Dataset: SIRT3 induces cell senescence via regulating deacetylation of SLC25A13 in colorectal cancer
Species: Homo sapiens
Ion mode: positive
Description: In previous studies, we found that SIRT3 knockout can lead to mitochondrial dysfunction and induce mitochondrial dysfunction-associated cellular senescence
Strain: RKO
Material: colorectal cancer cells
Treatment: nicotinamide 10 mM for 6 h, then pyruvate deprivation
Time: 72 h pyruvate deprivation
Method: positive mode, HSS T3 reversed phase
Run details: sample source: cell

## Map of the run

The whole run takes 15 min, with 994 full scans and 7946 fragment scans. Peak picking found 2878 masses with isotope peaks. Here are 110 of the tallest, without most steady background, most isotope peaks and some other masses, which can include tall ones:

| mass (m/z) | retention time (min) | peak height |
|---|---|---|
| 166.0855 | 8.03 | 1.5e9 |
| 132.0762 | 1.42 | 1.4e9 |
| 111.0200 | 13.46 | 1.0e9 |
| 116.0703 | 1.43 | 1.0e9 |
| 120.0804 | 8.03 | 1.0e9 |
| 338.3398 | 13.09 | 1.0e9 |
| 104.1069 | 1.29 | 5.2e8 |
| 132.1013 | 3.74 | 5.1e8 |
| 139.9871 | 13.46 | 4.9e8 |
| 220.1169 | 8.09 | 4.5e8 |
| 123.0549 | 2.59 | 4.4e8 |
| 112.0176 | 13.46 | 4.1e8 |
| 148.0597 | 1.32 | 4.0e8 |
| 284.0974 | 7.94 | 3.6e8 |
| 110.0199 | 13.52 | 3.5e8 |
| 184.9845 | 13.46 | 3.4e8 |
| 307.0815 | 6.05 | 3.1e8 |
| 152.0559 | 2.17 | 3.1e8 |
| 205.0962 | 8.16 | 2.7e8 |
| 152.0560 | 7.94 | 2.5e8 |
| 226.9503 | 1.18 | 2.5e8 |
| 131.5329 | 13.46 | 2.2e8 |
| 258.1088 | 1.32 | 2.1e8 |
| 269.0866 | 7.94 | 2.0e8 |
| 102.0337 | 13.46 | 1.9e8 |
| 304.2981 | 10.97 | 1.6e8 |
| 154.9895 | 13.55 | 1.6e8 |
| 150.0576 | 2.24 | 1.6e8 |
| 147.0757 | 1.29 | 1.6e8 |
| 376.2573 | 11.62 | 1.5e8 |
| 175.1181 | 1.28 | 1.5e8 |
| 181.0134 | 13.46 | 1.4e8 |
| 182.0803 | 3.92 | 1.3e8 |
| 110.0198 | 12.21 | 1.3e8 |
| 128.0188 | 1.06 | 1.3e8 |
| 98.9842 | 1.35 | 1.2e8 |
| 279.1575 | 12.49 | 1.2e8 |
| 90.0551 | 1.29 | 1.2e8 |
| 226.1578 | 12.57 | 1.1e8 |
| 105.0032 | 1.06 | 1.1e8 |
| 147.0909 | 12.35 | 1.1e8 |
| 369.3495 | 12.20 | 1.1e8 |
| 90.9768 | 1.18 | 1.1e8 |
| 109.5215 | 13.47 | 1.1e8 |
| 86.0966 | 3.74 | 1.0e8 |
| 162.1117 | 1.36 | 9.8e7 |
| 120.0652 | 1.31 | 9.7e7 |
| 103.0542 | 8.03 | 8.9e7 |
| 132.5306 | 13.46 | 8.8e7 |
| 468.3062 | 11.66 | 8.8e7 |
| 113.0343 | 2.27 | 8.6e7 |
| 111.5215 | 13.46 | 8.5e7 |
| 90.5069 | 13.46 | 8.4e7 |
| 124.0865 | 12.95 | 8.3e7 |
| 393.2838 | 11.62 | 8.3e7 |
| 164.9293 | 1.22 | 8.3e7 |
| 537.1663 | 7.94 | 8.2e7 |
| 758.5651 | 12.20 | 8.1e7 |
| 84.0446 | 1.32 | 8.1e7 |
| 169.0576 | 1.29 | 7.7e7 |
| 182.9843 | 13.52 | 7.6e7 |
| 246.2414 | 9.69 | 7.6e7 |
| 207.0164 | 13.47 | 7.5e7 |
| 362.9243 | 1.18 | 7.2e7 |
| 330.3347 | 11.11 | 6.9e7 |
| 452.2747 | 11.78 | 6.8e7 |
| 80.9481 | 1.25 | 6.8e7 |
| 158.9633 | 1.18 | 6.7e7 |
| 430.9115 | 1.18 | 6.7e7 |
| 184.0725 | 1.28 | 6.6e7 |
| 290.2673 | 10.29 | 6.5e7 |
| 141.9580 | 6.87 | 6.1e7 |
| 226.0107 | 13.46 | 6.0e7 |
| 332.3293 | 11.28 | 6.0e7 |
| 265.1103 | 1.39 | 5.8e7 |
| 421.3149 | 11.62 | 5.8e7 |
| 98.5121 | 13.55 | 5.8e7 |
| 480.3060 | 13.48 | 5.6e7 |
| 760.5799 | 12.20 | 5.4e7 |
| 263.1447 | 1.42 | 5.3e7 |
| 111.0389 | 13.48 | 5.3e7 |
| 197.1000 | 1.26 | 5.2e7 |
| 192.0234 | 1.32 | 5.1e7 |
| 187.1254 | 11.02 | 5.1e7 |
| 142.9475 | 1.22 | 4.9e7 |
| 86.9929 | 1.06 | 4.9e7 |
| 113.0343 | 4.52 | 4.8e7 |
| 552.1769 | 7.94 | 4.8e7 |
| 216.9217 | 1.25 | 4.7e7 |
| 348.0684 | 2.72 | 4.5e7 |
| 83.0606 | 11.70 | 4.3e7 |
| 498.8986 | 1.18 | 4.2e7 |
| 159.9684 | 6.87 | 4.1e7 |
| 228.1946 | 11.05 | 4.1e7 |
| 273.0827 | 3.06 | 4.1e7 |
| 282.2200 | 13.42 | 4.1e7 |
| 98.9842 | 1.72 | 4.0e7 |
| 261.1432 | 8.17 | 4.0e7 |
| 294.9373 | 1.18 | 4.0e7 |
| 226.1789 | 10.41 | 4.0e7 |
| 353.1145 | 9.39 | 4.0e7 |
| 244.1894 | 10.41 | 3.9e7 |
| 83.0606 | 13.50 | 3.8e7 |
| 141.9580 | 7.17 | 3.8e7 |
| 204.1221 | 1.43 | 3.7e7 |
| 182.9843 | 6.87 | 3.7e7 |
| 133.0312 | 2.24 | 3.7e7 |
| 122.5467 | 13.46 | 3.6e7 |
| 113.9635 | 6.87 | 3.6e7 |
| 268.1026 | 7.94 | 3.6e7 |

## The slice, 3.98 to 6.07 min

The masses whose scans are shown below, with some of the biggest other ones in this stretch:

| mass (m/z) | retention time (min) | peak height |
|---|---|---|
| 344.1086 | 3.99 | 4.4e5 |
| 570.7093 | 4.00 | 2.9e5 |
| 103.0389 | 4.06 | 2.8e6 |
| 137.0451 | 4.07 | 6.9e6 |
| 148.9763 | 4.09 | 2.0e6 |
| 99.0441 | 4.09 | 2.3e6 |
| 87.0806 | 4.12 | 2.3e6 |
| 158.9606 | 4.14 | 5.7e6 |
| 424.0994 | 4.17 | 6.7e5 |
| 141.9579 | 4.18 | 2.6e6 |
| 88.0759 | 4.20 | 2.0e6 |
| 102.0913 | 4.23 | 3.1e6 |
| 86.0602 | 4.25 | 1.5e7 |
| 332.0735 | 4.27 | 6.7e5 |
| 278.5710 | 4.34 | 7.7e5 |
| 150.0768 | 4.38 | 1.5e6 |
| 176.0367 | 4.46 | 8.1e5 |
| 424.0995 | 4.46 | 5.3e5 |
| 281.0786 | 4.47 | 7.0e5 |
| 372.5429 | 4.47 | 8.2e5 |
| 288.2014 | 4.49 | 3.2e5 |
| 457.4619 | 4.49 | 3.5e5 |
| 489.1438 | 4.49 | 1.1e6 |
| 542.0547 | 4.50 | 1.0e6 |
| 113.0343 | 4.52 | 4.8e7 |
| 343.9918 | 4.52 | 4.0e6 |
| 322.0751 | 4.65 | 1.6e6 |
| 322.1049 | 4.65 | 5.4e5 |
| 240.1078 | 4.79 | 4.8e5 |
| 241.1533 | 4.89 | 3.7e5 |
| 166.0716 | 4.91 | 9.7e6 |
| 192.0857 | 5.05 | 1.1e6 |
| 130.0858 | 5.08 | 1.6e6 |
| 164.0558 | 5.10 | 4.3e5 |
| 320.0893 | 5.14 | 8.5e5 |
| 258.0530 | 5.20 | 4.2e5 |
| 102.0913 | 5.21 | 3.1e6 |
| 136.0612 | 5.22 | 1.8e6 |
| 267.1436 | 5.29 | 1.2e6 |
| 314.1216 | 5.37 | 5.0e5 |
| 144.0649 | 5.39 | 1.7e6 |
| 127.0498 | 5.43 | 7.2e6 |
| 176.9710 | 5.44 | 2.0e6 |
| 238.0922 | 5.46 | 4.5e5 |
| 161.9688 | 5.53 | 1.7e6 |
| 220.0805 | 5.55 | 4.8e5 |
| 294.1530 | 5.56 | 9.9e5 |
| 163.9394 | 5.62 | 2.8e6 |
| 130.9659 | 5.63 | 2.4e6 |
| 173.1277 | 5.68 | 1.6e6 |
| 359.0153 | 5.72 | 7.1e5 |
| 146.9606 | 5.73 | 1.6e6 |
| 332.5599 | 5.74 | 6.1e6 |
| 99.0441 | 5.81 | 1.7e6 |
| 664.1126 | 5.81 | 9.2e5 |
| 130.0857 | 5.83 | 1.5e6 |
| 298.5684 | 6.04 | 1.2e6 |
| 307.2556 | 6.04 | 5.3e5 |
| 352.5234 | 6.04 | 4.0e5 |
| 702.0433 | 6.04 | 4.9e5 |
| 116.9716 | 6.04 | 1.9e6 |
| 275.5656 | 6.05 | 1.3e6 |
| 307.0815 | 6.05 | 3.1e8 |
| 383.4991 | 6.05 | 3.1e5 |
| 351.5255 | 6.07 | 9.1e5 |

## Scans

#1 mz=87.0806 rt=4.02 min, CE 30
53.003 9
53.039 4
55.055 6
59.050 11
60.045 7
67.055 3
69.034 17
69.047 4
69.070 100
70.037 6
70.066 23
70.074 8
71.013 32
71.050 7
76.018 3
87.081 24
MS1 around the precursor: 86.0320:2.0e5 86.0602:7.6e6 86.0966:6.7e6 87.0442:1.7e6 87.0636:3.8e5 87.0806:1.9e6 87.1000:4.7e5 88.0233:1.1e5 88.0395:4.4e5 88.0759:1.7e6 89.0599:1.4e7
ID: Neutral losses: H2O to 69.070. Fragments with one fitting formula: 71.050 C4H7O+, 69.070 C5H9+. The spectrum may be mixed.

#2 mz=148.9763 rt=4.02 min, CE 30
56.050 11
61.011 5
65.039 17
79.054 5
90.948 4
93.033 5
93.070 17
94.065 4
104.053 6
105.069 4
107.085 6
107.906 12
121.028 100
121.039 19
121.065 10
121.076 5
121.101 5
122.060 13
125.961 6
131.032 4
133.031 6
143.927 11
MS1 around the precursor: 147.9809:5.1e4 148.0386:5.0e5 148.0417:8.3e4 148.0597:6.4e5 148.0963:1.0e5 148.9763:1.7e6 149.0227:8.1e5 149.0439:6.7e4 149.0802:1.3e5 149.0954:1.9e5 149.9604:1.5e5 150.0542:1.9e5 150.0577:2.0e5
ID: Unknown.

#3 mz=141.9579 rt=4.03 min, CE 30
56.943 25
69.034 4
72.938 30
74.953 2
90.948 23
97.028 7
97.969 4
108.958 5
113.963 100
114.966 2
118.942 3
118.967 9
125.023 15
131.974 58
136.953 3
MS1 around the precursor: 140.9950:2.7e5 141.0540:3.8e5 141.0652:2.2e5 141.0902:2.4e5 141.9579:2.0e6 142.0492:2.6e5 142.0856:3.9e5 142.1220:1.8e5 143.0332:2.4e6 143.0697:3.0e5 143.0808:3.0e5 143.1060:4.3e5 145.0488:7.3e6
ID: Reads as inorganic or metal-containing ion. Confidence 0.80.

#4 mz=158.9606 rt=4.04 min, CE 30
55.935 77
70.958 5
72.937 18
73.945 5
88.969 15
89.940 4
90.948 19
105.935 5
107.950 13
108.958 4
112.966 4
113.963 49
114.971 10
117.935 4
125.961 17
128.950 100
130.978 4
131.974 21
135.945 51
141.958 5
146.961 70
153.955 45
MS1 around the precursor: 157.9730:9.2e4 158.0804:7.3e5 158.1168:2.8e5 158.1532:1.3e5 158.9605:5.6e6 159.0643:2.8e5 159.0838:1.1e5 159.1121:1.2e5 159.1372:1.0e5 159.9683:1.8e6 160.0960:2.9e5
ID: Reads as inorganic or metal-containing ion. Confidence 0.80.

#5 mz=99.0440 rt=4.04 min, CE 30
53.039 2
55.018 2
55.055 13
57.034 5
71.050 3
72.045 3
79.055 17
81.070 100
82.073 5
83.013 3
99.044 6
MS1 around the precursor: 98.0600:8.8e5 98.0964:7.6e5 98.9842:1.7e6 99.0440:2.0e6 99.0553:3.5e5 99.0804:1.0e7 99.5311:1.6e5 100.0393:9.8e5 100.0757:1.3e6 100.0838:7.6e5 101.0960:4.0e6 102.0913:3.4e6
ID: Likely formula C5H6O2 ([M+H]+, ion C5H7O2+). Some main peaks are unassigned, so the spectrum may be mixed. The spectrum may be mixed.

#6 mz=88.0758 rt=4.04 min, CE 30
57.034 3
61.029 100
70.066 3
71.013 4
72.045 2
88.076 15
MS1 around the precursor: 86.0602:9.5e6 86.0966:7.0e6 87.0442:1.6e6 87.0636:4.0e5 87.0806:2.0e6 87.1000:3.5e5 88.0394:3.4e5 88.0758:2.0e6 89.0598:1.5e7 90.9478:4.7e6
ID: Best ion formula, uncertain: C4H10NO+. Some main peaks are unassigned, so the spectrum may be mixed.

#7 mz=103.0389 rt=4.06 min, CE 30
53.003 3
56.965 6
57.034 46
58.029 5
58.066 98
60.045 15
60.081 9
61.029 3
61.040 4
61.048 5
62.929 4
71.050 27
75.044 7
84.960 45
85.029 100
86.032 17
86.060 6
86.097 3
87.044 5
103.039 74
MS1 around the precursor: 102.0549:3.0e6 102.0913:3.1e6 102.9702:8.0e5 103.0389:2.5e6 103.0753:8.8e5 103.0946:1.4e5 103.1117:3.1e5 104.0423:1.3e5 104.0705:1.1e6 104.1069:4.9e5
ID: Best ion formula, uncertain: C4H7O3+. The spectrum may be mixed.

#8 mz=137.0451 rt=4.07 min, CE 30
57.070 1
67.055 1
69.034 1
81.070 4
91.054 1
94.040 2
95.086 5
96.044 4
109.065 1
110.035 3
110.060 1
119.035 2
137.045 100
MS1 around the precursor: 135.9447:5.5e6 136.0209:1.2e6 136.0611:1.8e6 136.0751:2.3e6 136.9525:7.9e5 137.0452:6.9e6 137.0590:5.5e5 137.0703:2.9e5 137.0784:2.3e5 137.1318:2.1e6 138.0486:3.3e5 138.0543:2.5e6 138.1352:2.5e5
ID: Likely formula C5H4N4O ([M+H]+, ion C5H5N4O+).

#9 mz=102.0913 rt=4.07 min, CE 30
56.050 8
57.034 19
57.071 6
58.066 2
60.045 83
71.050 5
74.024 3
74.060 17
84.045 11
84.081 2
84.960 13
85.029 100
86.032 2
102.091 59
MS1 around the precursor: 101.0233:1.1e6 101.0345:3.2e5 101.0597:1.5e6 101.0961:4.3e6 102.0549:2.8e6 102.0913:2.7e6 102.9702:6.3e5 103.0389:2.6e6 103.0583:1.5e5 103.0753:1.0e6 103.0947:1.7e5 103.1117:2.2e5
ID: Composition C5H12NO+; not identified further. The spectrum may be mixed.

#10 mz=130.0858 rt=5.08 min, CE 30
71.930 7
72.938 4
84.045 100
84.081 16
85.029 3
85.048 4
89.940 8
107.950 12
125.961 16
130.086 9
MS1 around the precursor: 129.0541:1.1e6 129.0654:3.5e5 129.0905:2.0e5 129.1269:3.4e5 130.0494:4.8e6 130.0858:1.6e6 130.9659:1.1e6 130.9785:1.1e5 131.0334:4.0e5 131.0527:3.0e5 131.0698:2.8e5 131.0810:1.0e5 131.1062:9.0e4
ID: Composition C6H12NO2+; not identified further. This scan alone may not settle the call. Confidence 0.98. The spectrum may be mixed.
Fragment ions: 84.045 = C4H6NO+ (C2H6O lost); 84.081 = C5H10N+ (CH2O2 lost); 130.086 = C6H12NO2+ precursor

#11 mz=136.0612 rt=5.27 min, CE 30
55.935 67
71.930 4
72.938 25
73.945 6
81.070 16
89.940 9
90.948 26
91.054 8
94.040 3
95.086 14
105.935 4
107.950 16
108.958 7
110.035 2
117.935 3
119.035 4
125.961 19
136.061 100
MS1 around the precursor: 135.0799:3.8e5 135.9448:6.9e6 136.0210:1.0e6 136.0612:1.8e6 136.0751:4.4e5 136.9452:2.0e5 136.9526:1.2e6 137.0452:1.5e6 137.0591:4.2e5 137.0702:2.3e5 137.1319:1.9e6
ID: Reads as inorganic or metal-containing ion. Confidence 0.80. The spectrum may be mixed.

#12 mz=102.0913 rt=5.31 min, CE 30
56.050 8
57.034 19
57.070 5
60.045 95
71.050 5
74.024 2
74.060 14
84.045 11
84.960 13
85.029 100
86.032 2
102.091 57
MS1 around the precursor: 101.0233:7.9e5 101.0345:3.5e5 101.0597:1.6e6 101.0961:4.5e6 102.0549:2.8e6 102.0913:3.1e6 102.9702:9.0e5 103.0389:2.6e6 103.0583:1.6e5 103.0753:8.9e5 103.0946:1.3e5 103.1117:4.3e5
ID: Composition C5H12NO+; not identified further. Confidence 0.90. The spectrum may be mixed.
Fragment ions: 56.050 = C3H6N+ (C2H6O lost); 57.034 = C3H5O+ (C2H7N lost); 57.070 = C4H9+ (CH3NO lost); 60.045 = C2H6NO+ (C3H6 lost); 71.050 = C4H7O+ (CH5N lost); 74.060 = C3H8NO+ (C2H4 lost); 102.091 = C5H12NO+ precursor

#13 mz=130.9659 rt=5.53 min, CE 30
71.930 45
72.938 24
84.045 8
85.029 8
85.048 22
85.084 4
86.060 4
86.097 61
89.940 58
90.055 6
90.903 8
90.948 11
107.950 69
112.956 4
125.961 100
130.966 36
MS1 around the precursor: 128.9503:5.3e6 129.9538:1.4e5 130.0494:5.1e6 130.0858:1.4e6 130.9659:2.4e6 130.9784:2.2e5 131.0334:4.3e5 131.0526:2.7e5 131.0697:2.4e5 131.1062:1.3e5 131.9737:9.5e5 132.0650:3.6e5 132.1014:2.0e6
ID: Reads as inorganic or metal-containing ion. Confidence 0.80.

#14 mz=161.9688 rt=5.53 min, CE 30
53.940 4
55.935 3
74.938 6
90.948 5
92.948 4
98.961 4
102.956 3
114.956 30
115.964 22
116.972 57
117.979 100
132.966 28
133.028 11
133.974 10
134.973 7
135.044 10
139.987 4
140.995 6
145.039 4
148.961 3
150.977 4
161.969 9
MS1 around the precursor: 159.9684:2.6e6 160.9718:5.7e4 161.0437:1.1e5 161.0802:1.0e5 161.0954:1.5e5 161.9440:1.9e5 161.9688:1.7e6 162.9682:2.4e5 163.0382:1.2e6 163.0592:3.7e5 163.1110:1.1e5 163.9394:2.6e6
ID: Reads as inorganic or metal-containing ion. Confidence 0.80.

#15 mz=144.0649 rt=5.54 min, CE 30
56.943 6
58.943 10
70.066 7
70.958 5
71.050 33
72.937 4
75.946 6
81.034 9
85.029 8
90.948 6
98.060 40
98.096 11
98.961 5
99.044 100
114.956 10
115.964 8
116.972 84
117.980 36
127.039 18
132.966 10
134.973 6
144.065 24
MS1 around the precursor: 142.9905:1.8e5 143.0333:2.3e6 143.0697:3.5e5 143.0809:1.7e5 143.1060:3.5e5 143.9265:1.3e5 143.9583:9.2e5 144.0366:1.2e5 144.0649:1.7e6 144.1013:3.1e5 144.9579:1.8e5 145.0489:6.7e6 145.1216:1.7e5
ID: Composition C6H10NO3+; not identified further. This scan alone may not settle the call. Confidence 0.98.
Fragment ions: 71.050 = C4H7O+ (C2H3NO2 lost); 81.034 = C5H5O+ (CH5NO2 lost); 85.029 = C4H5O2+ (C2H5NO lost); 99.044 = C5H7O2+ (CH3NO lost); 127.039 = C6H7O3+ (NH3 lost); 144.065 = C6H10NO3+ precursor

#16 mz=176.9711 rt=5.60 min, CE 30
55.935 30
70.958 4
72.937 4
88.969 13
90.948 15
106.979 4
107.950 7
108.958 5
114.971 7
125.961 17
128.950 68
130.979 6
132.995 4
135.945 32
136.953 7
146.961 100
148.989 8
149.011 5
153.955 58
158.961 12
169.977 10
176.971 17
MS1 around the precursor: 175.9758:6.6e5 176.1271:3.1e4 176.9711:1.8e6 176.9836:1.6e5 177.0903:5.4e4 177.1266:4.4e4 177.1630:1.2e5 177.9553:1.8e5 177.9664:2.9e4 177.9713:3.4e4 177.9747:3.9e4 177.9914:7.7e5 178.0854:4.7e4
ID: Reads as inorganic or metal-containing ion. Confidence 0.80.

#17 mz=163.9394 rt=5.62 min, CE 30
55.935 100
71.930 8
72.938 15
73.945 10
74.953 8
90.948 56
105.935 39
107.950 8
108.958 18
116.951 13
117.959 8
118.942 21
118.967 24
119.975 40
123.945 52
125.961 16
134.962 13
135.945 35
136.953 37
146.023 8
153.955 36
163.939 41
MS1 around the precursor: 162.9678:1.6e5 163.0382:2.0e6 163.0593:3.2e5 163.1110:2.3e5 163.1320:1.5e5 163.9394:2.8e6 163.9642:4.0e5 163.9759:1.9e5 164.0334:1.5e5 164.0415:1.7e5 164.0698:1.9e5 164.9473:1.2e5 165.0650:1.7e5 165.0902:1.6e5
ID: Reads as inorganic or metal-containing ion. Confidence 0.80.

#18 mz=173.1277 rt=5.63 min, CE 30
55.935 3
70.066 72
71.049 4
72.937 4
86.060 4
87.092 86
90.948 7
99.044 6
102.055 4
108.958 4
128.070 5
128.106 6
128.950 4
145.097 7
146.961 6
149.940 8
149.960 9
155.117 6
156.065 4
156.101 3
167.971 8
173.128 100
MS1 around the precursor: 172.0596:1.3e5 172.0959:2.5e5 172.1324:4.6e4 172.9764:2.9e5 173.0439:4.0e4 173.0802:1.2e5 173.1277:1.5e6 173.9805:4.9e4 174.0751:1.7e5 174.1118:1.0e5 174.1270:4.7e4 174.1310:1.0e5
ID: Best ion formula, uncertain: C8H17N2O2+. Confidence 0.82.
Fragment ions: 70.066 = C4H8N+ (C4H9NO2 lost); 71.049 = C4H7O+ (C4H10N2O lost); 86.060 = C4H8NO+ (C4H9NO lost); 87.092 = C4H11N2+ (C4H6O2 lost); 99.044 = C5H7O2+ (C3H10N2 lost); 102.055 = C4H8NO2+ (C4H9N lost); 128.070 = C6H10NO2+ (C2H7N lost); 128.106 = C7H14NO+ (CH3NO lost); 145.097 = C6H13N2O2+ (C2H4 lost); 155.117 = C8H15N2O+ (H2O lost); 173.128 = C8H17N2O2+ precursor

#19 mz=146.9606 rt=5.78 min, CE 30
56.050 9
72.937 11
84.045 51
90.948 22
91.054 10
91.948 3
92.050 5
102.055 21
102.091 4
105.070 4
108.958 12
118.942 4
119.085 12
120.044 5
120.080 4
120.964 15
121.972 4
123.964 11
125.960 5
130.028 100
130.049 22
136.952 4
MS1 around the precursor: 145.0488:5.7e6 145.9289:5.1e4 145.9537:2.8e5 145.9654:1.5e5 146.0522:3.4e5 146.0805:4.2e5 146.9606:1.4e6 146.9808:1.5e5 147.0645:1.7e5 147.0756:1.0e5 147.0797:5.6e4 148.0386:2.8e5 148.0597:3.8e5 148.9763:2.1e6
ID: Unknown.

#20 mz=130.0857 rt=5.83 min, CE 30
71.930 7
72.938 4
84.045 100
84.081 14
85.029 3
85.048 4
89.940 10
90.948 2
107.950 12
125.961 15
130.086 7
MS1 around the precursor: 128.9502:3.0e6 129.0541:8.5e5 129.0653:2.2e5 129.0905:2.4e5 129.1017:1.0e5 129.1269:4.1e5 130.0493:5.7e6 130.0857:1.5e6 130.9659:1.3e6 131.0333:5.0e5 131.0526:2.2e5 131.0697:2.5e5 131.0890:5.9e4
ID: Composition C6H12NO2+; not identified further. This scan alone may not settle the call. Confidence 0.98. The spectrum may be mixed.
Fragment ions: 84.045 = C4H6NO+ (C2H6O lost); 84.081 = C5H10N+ (CH2O2 lost); 130.086 = C6H12NO2+ precursor

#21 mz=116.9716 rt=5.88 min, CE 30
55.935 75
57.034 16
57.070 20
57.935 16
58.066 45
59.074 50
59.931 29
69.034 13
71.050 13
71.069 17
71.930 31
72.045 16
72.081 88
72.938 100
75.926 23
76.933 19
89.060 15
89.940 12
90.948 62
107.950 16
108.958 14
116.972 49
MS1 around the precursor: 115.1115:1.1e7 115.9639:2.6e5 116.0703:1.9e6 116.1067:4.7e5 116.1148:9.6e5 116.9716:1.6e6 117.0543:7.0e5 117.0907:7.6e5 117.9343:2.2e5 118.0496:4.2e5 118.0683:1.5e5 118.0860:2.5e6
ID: No annotation. The spectrum may be mixed.

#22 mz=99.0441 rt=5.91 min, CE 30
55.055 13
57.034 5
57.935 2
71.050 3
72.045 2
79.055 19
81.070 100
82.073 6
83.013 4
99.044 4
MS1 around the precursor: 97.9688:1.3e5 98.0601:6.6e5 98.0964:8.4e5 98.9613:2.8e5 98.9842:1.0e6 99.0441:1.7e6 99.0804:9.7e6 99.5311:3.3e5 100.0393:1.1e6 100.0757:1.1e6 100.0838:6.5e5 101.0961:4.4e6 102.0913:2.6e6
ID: Likely formula C5H6O2 ([M+H]+, ion C5H7O2+). Some main peaks are unassigned, so the spectrum may be mixed. The spectrum may be mixed.

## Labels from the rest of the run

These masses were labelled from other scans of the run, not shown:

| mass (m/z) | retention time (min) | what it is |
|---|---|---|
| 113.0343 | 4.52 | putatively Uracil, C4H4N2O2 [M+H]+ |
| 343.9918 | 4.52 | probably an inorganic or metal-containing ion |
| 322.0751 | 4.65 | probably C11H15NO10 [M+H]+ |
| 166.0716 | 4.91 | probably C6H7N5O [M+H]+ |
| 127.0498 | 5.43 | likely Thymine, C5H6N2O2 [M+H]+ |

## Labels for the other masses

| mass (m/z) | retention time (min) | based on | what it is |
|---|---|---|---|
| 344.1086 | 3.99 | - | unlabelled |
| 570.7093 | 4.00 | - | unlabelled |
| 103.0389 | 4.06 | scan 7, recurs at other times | tentatively C4H7O3+ (the spectrum may be mixed) (perhaps background, or a peak's tail) |
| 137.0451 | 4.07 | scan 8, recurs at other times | probably C5H4N4O [M+H]+ (perhaps background, or a peak's tail) |
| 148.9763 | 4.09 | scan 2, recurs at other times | unlabelled (perhaps background, or a peak's tail) |
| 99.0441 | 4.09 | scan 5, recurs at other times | probably C5H6O2 [M+H]+ (the spectrum may be mixed) (perhaps background, or a peak's tail) |
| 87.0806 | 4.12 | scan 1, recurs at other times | unlabelled (perhaps background, or a peak's tail) |
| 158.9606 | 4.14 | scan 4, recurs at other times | probably an inorganic or metal-containing ion (perhaps background, or a peak's tail) |
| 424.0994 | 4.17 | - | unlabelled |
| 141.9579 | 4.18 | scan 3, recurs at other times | probably an inorganic or metal-containing ion (perhaps background, or a peak's tail) |
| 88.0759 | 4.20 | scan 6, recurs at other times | tentatively C4H10NO+ (the spectrum may be mixed) (perhaps background, or a peak's tail) |
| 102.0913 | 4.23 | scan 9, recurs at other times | probably C5H12NO+ (the spectrum may be mixed) (perhaps background, or a peak's tail) |
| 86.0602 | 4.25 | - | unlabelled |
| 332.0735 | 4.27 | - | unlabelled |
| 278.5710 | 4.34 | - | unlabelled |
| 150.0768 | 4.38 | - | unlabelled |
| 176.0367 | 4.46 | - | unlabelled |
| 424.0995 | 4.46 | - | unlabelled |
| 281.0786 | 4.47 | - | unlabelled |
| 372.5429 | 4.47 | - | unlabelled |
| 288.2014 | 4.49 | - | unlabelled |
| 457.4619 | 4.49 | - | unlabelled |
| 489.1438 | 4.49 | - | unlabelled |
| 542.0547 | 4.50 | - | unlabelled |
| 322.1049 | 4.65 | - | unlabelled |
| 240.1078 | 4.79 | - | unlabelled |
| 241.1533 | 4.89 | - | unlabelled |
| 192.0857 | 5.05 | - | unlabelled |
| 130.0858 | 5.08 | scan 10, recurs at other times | probably C6H12NO2+ (the spectrum may be mixed) (perhaps background, or a peak's tail) |
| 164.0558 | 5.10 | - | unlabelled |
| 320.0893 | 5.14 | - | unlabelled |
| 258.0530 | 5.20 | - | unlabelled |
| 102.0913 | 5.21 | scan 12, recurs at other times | C5H12NO+ (the spectrum may be mixed) (perhaps background, or a peak's tail) |
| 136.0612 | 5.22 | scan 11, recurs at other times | probably an inorganic or metal-containing ion (perhaps background, or a peak's tail) |
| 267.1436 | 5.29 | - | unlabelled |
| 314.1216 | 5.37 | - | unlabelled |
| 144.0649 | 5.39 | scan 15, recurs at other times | probably C6H10NO3+ (perhaps background, or a peak's tail) |
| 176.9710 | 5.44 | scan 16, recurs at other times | probably an inorganic or metal-containing ion (perhaps background, or a peak's tail) |
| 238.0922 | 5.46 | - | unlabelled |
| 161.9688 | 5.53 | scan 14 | probably an inorganic or metal-containing ion |
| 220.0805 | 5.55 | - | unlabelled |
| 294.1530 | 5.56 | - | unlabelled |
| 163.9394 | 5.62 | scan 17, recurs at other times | probably an inorganic or metal-containing ion (perhaps background, or a peak's tail) |
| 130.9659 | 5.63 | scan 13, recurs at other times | probably an inorganic or metal-containing ion (perhaps background, or a peak's tail) |
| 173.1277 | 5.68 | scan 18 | tentatively C8H17N2O2+ |
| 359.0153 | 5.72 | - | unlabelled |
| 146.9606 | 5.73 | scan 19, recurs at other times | unlabelled (perhaps background, or a peak's tail) |
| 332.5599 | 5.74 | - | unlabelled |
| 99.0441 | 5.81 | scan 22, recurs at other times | probably C5H6O2 [M+H]+ (the spectrum may be mixed) (perhaps background, or a peak's tail) |
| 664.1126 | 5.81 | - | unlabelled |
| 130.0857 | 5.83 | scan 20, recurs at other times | probably C6H12NO2+ (the spectrum may be mixed) (perhaps background, or a peak's tail) |
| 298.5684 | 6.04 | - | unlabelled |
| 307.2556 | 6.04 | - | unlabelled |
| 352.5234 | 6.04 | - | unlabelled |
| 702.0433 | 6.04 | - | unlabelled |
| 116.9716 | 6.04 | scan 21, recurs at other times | unlabelled (perhaps background, or a peak's tail) |
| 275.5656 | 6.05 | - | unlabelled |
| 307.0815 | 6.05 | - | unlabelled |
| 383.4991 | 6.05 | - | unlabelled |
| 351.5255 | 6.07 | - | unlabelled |